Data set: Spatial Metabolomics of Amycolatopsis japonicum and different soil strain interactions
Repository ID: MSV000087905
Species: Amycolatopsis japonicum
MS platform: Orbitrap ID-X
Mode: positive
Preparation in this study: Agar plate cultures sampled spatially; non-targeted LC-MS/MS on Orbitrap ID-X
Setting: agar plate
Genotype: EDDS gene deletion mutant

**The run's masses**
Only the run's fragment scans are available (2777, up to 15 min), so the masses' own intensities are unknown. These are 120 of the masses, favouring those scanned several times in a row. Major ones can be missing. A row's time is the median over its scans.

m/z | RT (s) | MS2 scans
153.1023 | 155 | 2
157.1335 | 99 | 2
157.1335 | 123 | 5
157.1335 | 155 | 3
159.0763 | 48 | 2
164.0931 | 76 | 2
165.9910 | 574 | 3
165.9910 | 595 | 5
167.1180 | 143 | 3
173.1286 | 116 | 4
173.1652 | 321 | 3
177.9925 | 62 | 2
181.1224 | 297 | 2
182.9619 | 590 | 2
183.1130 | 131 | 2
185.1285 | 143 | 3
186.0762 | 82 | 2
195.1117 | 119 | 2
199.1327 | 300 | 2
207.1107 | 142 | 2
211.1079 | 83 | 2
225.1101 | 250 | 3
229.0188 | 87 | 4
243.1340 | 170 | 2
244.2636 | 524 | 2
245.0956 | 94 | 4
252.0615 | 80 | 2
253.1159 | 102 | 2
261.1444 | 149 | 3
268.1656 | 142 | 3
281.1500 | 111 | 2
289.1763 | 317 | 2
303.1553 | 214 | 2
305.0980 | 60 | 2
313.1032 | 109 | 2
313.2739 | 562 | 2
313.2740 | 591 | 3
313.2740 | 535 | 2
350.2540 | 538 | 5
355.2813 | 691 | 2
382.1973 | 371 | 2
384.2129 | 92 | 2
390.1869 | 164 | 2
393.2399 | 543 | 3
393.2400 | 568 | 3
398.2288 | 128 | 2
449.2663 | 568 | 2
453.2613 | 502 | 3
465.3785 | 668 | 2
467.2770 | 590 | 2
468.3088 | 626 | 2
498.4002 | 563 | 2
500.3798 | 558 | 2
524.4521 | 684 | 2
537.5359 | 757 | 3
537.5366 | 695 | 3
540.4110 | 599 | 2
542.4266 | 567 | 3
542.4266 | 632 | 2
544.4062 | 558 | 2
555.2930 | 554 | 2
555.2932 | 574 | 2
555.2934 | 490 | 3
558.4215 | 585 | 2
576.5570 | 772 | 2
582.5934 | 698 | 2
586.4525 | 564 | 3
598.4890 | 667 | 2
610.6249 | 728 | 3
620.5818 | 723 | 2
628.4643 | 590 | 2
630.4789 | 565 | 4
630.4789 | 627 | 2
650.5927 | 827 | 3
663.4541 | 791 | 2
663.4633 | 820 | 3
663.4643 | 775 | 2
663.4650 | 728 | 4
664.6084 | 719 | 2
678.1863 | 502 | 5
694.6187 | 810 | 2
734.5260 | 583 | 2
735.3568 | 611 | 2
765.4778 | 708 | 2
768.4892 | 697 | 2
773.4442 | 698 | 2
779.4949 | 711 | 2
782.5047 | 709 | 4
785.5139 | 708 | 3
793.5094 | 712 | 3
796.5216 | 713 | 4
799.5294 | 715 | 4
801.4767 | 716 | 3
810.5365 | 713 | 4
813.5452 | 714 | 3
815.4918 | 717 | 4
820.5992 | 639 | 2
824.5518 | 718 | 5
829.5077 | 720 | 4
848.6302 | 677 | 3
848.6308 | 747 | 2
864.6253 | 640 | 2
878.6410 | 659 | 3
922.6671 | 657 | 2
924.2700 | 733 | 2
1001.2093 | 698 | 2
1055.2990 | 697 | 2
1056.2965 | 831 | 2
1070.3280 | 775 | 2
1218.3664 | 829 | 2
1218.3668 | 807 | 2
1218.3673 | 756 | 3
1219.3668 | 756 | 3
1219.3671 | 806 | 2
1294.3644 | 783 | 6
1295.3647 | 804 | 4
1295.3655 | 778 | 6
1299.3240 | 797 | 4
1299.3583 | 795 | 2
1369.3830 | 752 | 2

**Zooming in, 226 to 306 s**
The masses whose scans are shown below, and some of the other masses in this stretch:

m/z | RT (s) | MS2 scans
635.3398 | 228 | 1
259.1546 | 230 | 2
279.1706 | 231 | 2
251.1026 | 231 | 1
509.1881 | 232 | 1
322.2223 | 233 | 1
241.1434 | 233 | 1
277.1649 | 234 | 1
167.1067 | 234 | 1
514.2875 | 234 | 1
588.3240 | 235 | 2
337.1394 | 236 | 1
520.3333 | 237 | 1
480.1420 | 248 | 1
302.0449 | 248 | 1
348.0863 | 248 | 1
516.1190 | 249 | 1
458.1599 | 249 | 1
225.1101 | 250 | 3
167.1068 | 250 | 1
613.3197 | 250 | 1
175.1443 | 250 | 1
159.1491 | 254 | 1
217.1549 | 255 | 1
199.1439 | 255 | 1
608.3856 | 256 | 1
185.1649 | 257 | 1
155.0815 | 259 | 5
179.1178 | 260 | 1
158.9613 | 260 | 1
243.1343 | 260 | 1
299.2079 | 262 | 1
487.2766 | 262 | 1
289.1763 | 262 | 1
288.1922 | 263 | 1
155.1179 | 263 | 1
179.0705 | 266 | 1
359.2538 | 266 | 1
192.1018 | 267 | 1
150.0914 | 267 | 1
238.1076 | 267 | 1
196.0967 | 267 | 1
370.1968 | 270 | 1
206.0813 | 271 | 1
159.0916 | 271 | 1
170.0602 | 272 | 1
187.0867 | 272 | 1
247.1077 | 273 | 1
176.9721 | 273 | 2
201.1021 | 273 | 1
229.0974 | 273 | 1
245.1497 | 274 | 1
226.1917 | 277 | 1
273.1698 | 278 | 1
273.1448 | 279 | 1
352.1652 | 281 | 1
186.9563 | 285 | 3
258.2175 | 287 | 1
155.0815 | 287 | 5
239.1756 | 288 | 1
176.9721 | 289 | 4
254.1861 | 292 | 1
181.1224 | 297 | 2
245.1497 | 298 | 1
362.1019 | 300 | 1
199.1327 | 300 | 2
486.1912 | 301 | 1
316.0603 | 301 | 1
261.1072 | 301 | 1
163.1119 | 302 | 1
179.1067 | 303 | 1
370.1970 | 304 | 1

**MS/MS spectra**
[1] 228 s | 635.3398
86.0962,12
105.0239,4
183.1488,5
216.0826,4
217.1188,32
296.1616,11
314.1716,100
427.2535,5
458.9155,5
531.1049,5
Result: C30H47N6O9+; most likely C30H46N6O9 as [M+H]+. No structure assigned. (p = 0.91). Class: Polypeptides.
Peak formulas, by exact mass: 427.2535 C20H35N4O6+; 216.0826 C4H14N3O7+; 183.1488 C10H19N2O+; 86.0962 C5H12N+
Chance of each structure for C30H46N6O9 [M+H]+: CC(C)CC(NC(=O)C1CCCN1C(=O)C1CCC(=O)N1)C(=O)N1CCCC1C(=O)N1CCCC1C(=O)NC(C(=O)O)C(C)O (in silico) 0.13; CCC(C)C(NC(=O)C1CCCN1C(=O)C1CCC(=O)N1)C(=O)N1CCCC1C(=O)N1CCCC1C(=O)NC(C(=O)O)C(C)O (in silico) 0.03; other 0.84

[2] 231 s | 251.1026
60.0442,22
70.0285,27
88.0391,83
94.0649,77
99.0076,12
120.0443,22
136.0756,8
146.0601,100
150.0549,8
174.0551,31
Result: C12H14N2O4, [M+H]+, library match (level 2). SMILES CC(=O)NC(CC(=O)c1ccccc1N)C(=O)O.
Peak formulas, by exact mass: 174.0551 C10H8NO2+; 150.0549 C8H8NO2+; 146.0601 C9H8NO+; 136.0756 C8H10NO+; 120.0443 C7H6NO+; 99.0076 C4H3O3+; 94.0649 C6H8N+; 88.0391 C3H6NO2+; 70.0285 C3H4NO+; 60.0442 C2H6NO+

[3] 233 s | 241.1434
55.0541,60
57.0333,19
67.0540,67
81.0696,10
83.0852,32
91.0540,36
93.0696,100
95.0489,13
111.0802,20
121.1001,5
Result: C13H21O4+; most likely C13H20O4 as [M+H]+. No structure assigned. (p = 0.96).
Peak formulas, by exact mass: 121.1001 C9H13+; 111.0802 C7H11O+; 95.0489 C6H7O+; 93.0696 C7H9+; 91.0540 C7H7+; 83.0852 C6H11+; 81.0696 C6H9+; 67.0540 C5H7+; 57.0333 C3H5O+; 55.0541 C4H7+

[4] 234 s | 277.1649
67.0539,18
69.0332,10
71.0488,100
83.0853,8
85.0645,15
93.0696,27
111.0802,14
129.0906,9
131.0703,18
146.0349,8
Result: C13H25O6+; most likely C13H24O6 as [M+H]+. No structure assigned. (p = 0.97).
Peak formulas, by exact mass: 131.0703 C6H11O3+; 129.0906 C7H13O2+; 111.0802 C7H11O+; 93.0696 C7H9+; 85.0645 C5H9O+; 83.0853 C6H11+; 71.0488 C4H7O+; 69.0332 C4H5O+; 67.0539 C5H7+
Chance of each structure for C13H24O6 [M+H]+: ascr#1, CC(CCCCC(=O)O)OC1OC(C)C(O)CC1O 0.09; CC1CC(O)C(OC2CC(O)C(O)C(C)O2)C(C)O1 0.04; oscr#1, CC1OC(OCCCCCCC(=O)O)C(O)CC1O 0.03; CC1CC(OC2CC(O)C(O)C(C)O2)C(O)C(C)O1 0.03; other 0.81

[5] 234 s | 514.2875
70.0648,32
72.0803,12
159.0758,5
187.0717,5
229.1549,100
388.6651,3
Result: The ion is C23H40N5O8+. (p = 0.99).
Peak formulas, by exact mass: 229.1549 C11H21N2O3+; 187.0717 C7H11N2O4+; 159.0758 C6H11N2O3+; 72.0803 C4H10N+; 70.0648 C4H8N+

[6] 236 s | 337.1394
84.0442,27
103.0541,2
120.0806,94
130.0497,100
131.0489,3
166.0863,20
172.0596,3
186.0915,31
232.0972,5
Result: C16H21N2O6+; most likely C16H20N2O6 as [M+H]+. No structure assigned. (p = 1.00). Class: Carboxylic acids and derivatives.
Peak formulas, by exact mass: 232.0972 C13H14NO3+; 186.0915 C12H12NO+; 166.0863 C9H12NO2+; 130.0497 C5H8NO3+; 120.0806 C8H10N+; 84.0442 C4H6NO+
Chance of each structure for C16H20N2O6 [M+H]+: CC(=O)NC(CCC(=O)NC(Cc1ccccc1)C(=O)O)C(=O)O (in silico) 0.19; other 0.81

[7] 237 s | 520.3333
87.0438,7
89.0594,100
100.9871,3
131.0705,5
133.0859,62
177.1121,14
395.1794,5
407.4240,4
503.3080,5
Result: Putatively undecaethylene glycol (C22H46O12, [M+NH4]+): OCCOCCOCCOCCOCCOCCOCCOCCOCCOCCOCCO. Belongs to Organic oxygen compounds > Organooxygen compounds.
Peak formulas, by exact mass: 177.1121 C8H17O4+; 133.0859 C6H13O3+; 131.0705 C6H11O3+; 89.0594 C4H9O2+; 87.0438 C4H7O2+

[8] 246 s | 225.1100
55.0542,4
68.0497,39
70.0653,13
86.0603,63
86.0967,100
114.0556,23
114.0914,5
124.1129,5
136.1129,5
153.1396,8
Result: Fragments with one fitting formula: 114.0914 C6H12NO+, 86.0967 C5H12N+, 86.0603 C4H8NO+, 70.0653 C4H8N+, 68.0497 C4H6N+. Often a marker: 86.0967 (leucine or isoleucine immonium); isomers are possible.

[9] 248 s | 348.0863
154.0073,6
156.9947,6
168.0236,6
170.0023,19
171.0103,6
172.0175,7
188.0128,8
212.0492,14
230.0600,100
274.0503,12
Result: Likely iron adduct ion: FeC13H24O7+. (p = 0.81)

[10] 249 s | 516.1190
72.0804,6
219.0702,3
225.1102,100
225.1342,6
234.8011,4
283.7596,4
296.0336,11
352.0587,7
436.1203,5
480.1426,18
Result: Losses from the precursor: HCl to 480.1426. Fragments with one fitting formula: 72.0804 C4H10N+.

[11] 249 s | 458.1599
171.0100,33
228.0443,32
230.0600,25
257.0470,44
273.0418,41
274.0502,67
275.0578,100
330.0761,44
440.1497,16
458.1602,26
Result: Losses from the precursor: H2O to 440.1497. Candidate ion formulas, none certain: C19H28N3O8S+, score 0.36; C19H30N3O6P2+, score 0.18.

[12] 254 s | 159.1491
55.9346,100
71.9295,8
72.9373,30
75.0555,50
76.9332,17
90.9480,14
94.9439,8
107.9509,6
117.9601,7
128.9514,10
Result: C8H19N2O+; most likely C8H18N2O as [M+H]+. No structure assigned. Some main peaks are unassigned, so the spectrum may be mixed.

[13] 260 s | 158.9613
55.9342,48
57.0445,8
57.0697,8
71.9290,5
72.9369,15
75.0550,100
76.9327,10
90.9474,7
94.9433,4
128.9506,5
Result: Reads as salt cluster ion. (p = 0.80)

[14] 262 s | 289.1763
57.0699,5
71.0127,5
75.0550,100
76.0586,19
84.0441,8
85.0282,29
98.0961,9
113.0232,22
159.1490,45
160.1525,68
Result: Fragments with one fitting formula: 159.1490 C8H19N2O+, 113.0232 C5H5O3+, 98.0961 C6H12N+, 85.0282 C4H5O2+, 84.0441 C4H6NO+, 75.0550 C2H7N2O+, 71.0127 C3H3O2+, 57.0699 C4H9+.

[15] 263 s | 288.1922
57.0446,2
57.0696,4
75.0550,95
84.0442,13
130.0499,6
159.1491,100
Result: Losses from the precursor: C5H7NO3 to 159.1491. Candidate ion formulas, none certain: C13H26N3O4+, score 0.82. If right, neutral C13H25N3O4, [M+H]+. Under C13H26N3O4+: assigned product ions: 159.1491 C8H19N2O+, 130.0499 C5H8NO3+, 84.0442 C4H6NO+, 75.0550 C2H7N2O+.

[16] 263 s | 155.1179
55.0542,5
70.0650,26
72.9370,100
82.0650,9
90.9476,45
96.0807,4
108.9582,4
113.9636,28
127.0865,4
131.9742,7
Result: Best ion formula, uncertain: C8H15N2O+. Some main peaks are unassigned, so the spectrum may be mixed.

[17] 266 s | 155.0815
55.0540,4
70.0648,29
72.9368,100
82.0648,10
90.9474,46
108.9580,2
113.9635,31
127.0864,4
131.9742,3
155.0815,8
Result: Best ion formula, uncertain: C7H11N2O2+. Some main peaks are unassigned, so the spectrum may be mixed.

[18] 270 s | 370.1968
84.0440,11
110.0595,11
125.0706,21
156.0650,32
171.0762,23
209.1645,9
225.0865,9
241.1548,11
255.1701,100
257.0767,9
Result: Losses from the precursor: C5H7NO3 to 241.1548. Fragments with one fitting formula: 171.0762 C7H11N2O3+, 156.0650 C7H10NO3+, 125.0706 C6H9N2O+, 110.0595 C6H8NO+, 84.0440 C4H6NO+. Candidate ion formulas, none certain: C17H28N3O6+, score 0.39.

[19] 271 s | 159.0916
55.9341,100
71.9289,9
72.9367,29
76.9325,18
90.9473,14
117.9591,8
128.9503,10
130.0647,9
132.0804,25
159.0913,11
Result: Best ion formula, uncertain: C10H11N2+. A better scan would help confirm this. Some main peaks are unassigned, so the spectrum may be mixed.

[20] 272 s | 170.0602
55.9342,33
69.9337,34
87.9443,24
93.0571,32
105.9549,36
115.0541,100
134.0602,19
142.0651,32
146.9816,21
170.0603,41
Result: The ion is C11H8NO+. Possibly formed in the source.

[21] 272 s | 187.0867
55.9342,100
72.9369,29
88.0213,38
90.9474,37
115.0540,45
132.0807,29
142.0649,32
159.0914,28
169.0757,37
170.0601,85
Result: The ion is C11H11N2O+. Possibly formed in the source. (p = 0.99).
Peak formulas, by exact mass: 170.0601 C11H8NO+; 169.0757 C11H9N2+; 159.0914 C10H11N2+; 142.0649 C10H8N+; 132.0807 C9H10N+; 115.0540 C9H7+

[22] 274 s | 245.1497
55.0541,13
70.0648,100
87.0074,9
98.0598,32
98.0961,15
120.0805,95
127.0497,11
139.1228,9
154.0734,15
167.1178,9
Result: C11H21N2O4+; most likely C11H20N2O4 as [M+H]+. No structure assigned. A better scan would help confirm this. (p = 0.79).
Peak formulas, by exact mass: 167.1178 C9H15N2O+; 154.0734 C7H10N2O2+•; 139.1228 C8H15N2+; 127.0497 C5H7N2O2+; 120.0805 C8H10N+; 98.0961 C6H12N+; 98.0598 C5H8NO+; 87.0074 C3H3O3+; 70.0648 C4H8N+; 55.0541 C4H7+

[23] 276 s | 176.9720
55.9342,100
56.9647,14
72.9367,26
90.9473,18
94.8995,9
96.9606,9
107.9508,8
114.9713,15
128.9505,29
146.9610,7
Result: Reads as inorganic or metal-containing ion. (p = 0.80)

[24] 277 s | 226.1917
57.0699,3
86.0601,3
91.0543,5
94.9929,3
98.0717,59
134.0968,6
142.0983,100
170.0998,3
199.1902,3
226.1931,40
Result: Best ion formula, uncertain: C12H24N3O+.

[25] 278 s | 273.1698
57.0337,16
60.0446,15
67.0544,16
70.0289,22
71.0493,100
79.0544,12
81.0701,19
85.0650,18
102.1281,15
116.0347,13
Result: C14H25O5+; most likely C14H24O5 as [M+H]+. No structure assigned. A better scan would help confirm this. (p = 0.77).
Peak formulas, by exact mass: 85.0650 C5H9O+; 81.0701 C6H9+; 79.0544 C6H7+; 71.0493 C4H7O+; 67.0544 C5H7+; 57.0337 C3H5O+
Chance of each structure for C14H24O5 [M+H]+: CC(=O)C=CCCC(C)OC1OC(C)C(O)CC1O 0.45; CC12CC(O)C(C3OCCCC3O)OC1CCCO2 0.03; other 0.52

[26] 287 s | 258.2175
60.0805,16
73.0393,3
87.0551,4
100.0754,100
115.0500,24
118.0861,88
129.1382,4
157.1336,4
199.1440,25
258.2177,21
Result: Losses from the precursor: C3H9N to 199.1440. Candidate ion formulas, none certain: C13H28N3O2+, score 0.80. If right, neutral C13H27N3O2, [M+H]+. Under C13H28N3O2+: peaks explained: 199.1440 C10H19N2O2+, 129.1382 C7H17N2+, 118.0861 C5H12NO2+, 115.0500 C4H7N2O2+, 100.0754 C5H10NO+, 87.0551 C3H7N2O+, 60.0805 C3H10N+.

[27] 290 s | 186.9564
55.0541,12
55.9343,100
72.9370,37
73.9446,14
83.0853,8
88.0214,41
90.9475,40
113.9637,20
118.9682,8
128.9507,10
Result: Reads as inorganic or metal-containing ion. (p = 0.80)

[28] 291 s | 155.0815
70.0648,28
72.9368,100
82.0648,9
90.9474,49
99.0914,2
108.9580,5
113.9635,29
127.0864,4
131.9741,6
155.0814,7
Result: Best ion formula, uncertain: C7H11N2O2+. Some main peaks are unassigned, so the spectrum may be mixed.

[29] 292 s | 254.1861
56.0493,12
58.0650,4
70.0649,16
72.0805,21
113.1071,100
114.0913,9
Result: Best ion formula, uncertain: C13H24N3O2+. (p = 0.58).
Peak formulas, by exact mass: 114.0913 C6H12NO+; 113.1071 C6H13N2+; 72.0805 C4H10N+; 70.0649 C4H8N+; 58.0650 C3H8N+; 56.0493 C3H6N+

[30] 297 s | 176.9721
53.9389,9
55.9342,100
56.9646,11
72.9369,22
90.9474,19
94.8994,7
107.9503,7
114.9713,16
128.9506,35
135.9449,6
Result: Reads as inorganic or metal-containing ion. (p = 0.80)

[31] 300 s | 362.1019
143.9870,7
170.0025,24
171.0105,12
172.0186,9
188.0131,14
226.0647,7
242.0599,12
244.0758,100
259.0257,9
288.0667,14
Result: Candidate ion formulas, none certain: C13H20N3O7S+, score 0.36.

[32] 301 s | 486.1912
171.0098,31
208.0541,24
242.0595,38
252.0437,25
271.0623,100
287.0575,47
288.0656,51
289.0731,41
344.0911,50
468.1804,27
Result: Best ion formula, uncertain: C21H32N3O8S+. This ion alone may not settle the call. (p = 0.77).
Peak formulas, by exact mass: 468.1804 C21H30N3O7S+; 344.0911 C13H18N3O6S+; 289.0731 C12H17O6S+; 287.0575 C12H15O6S+; 271.0623 C12H15O5S+; 208.0541 C9H10N3OS+

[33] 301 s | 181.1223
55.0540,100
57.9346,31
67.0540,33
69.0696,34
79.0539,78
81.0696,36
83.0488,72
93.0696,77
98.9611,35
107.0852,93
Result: Fragments with one fitting formula: 107.0852 C8H11+, 93.0696 C7H9+, 83.0488 C5H7O+, 81.0696 C6H9+, 79.0539 C6H7+, 69.0696 C5H9+, 67.0540 C5H7+, 55.0540 C4H7+.

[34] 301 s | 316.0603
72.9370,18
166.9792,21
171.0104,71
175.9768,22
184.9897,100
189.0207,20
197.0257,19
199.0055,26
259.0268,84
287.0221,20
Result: Likely iron adduct ion: FeC12H20O6+. (p = 0.89)

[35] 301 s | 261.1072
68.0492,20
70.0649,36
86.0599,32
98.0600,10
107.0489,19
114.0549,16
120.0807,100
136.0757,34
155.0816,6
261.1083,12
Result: Candidate ion formulas, none certain: C10H17N2O6+, score 0.52. If right, neutral C10H16N2O6, [M+H]+. Under C10H17N2O6+: peaks explained: 155.0816 C7H11N2O2+, 136.0757 C8H10NO+, 120.0807 C8H10N+, 114.0549 C5H8NO2+, 107.0489 C7H7O+, 98.0600 C5H8NO+, 86.0599 C4H8NO+, 70.0649 C4H8N+, 68.0492 C4H6N+.

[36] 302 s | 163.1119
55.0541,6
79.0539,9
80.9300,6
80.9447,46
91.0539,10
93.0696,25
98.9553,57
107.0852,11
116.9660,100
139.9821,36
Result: Best ion formula, uncertain: C11H15O+. Some main peaks are unassigned, so the spectrum may be mixed.

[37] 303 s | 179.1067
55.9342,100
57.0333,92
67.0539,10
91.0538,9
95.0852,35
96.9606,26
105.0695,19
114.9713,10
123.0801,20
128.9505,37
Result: The ion is C11H15O2+. Some main peaks are unassigned, so the spectrum may be mixed.

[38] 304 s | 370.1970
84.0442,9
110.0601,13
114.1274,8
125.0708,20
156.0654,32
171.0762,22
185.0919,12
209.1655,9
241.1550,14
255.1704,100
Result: Losses from the precursor: C5H7NO3 to 241.1550. Candidate ion formulas, none certain: C17H28N3O6+, score 0.53. If right, neutral C17H27N3O6, [M+H]+. Under C17H28N3O6+: assigned product ions: 255.1704 C13H23N2O3+, 241.1550 C12H21N2O3+, 209.1655 C12H21N2O+, 185.0919 C8H13N2O3+, 171.0762 C7H11N2O3+, 156.0654 C7H10NO3+, 125.0708 C6H9N2O+, 114.1274 C7H16N+, 110.0601 C6H8NO+, 84.0442 C4H6NO+.

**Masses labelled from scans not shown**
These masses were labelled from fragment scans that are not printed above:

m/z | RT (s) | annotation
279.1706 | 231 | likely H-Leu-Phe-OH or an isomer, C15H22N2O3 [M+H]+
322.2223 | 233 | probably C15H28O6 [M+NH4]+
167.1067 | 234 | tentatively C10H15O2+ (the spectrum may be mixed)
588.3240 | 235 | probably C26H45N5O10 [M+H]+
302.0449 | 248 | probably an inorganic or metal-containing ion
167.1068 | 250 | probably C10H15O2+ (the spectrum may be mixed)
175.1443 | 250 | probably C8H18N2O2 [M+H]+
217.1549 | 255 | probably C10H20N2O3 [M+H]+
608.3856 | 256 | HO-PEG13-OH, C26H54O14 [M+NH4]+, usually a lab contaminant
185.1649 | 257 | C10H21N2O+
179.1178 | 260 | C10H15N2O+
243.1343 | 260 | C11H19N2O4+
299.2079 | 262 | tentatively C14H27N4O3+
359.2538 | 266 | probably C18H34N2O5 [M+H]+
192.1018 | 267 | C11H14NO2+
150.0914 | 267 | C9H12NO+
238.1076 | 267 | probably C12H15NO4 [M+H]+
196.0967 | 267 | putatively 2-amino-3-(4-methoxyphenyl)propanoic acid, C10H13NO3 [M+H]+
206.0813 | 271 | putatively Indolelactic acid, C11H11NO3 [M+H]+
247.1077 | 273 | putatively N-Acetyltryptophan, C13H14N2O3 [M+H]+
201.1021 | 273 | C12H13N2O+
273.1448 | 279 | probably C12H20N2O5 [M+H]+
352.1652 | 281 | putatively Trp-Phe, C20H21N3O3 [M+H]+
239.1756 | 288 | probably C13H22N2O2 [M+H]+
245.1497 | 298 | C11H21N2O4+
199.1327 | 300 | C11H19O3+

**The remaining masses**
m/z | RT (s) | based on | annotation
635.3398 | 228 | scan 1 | probably C30H46N6O9 [M+H]+
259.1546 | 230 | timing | probably [M+H-H2O]+ of the molecule that gives 277.1649 (C13H24O6)
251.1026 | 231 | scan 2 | putatively CC(=O)NC(CC(=O)c1ccccc1N)C(=O)O, C12H14N2O4 [M+H]+
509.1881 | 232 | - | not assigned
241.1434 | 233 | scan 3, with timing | probably [M+H-2H2O]+ of the molecule that gives 277.1649 (C13H24O6)
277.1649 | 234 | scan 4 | probably C13H24O6 [M+H]+
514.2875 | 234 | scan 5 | C23H40N5O8+
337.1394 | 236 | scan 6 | probably C16H20N2O6 [M+H]+
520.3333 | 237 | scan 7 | putatively undecaethylene glycol, C22H46O12 [M+NH4]+, usually a lab contaminant
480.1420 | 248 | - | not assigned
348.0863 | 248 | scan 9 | probably an iron adduct ion
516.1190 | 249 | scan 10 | not assigned
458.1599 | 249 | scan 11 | not assigned
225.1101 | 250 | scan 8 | not assigned
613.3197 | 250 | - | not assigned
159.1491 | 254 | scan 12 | probably C8H18N2O [M+H]+ (the spectrum may be mixed)
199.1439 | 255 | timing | probably [M+H-H2O]+ of the molecule that gives 217.1549 (C10H20N2O3)
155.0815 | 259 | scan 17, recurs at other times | tentatively C7H11N2O2+ (the spectrum may be mixed) (perhaps background, or a peak's tail)
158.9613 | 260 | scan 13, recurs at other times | probably a salt cluster ion (perhaps background, or a peak's tail)
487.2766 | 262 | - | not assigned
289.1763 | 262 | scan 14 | not assigned
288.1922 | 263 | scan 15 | not assigned
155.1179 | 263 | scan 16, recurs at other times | tentatively C8H15N2O+ (the spectrum may be mixed) (perhaps background, or a peak's tail)
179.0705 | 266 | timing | probably [M+H-NH3]+ of the molecule that gives 196.0967 (putatively 2-amino-3-(4-methoxyphenyl)propanoic acid)
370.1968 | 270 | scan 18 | not assigned
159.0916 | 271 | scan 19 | tentatively C10H11N2+ (the spectrum may be mixed)
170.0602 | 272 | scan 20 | probably C11H8NO+
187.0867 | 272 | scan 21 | C11H11N2O+
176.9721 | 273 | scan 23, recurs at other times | probably an inorganic or metal-containing ion (perhaps background, or a peak's tail)
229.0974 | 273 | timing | probably [M+H-H2O]+ of the molecule that gives 247.1077 (putatively N-Acetyltryptophan)
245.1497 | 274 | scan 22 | probably C11H20N2O4 [M+H]+
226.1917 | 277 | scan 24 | tentatively C12H24N3O+
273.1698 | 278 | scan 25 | probably C14H24O5 [M+H]+
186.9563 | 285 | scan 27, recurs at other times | probably an inorganic or metal-containing ion (perhaps background, or a peak's tail)
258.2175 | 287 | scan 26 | not assigned
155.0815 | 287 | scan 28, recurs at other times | tentatively C7H11N2O2+ (the spectrum may be mixed) (perhaps background, or a peak's tail)
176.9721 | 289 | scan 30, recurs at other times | probably an inorganic or metal-containing ion (perhaps background, or a peak's tail)
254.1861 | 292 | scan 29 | tentatively C13H24N3O2+
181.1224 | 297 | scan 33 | not assigned
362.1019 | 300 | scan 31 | not assigned
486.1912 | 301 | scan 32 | tentatively C21H32N3O8S+
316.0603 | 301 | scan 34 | probably an iron adduct ion
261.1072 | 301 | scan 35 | not assigned
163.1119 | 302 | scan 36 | tentatively C11H15O+ (the spectrum may be mixed)
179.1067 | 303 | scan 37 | probably C11H15O2+ (the spectrum may be mixed)
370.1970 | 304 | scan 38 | not assigned

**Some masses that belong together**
- At 234 s, 3 masses probably come from one molecule, C13H24O6: 277.1649 [M+H]+, 259.1546 [M+H-H2O]+ and 241.1434 [M+H-2H2O]+.
- At 255 s, 2 masses probably come from one molecule, C10H20N2O3: 217.1549 [M+H]+ and 199.1439 [M+H-H2O]+.
- At 267 s, 2 masses probably come from one molecule, putatively 2-amino-3-(4-methoxyphenyl)propanoic acid (C10H13NO3): 196.0967 [M+H]+ and 179.0705 [M+H-NH3]+.
- At 273 s, 2 masses probably come from one molecule, putatively N-Acetyltryptophan (C13H14N2O3): 247.1077 [M+H]+ and 229.0974 [M+H-H2O]+.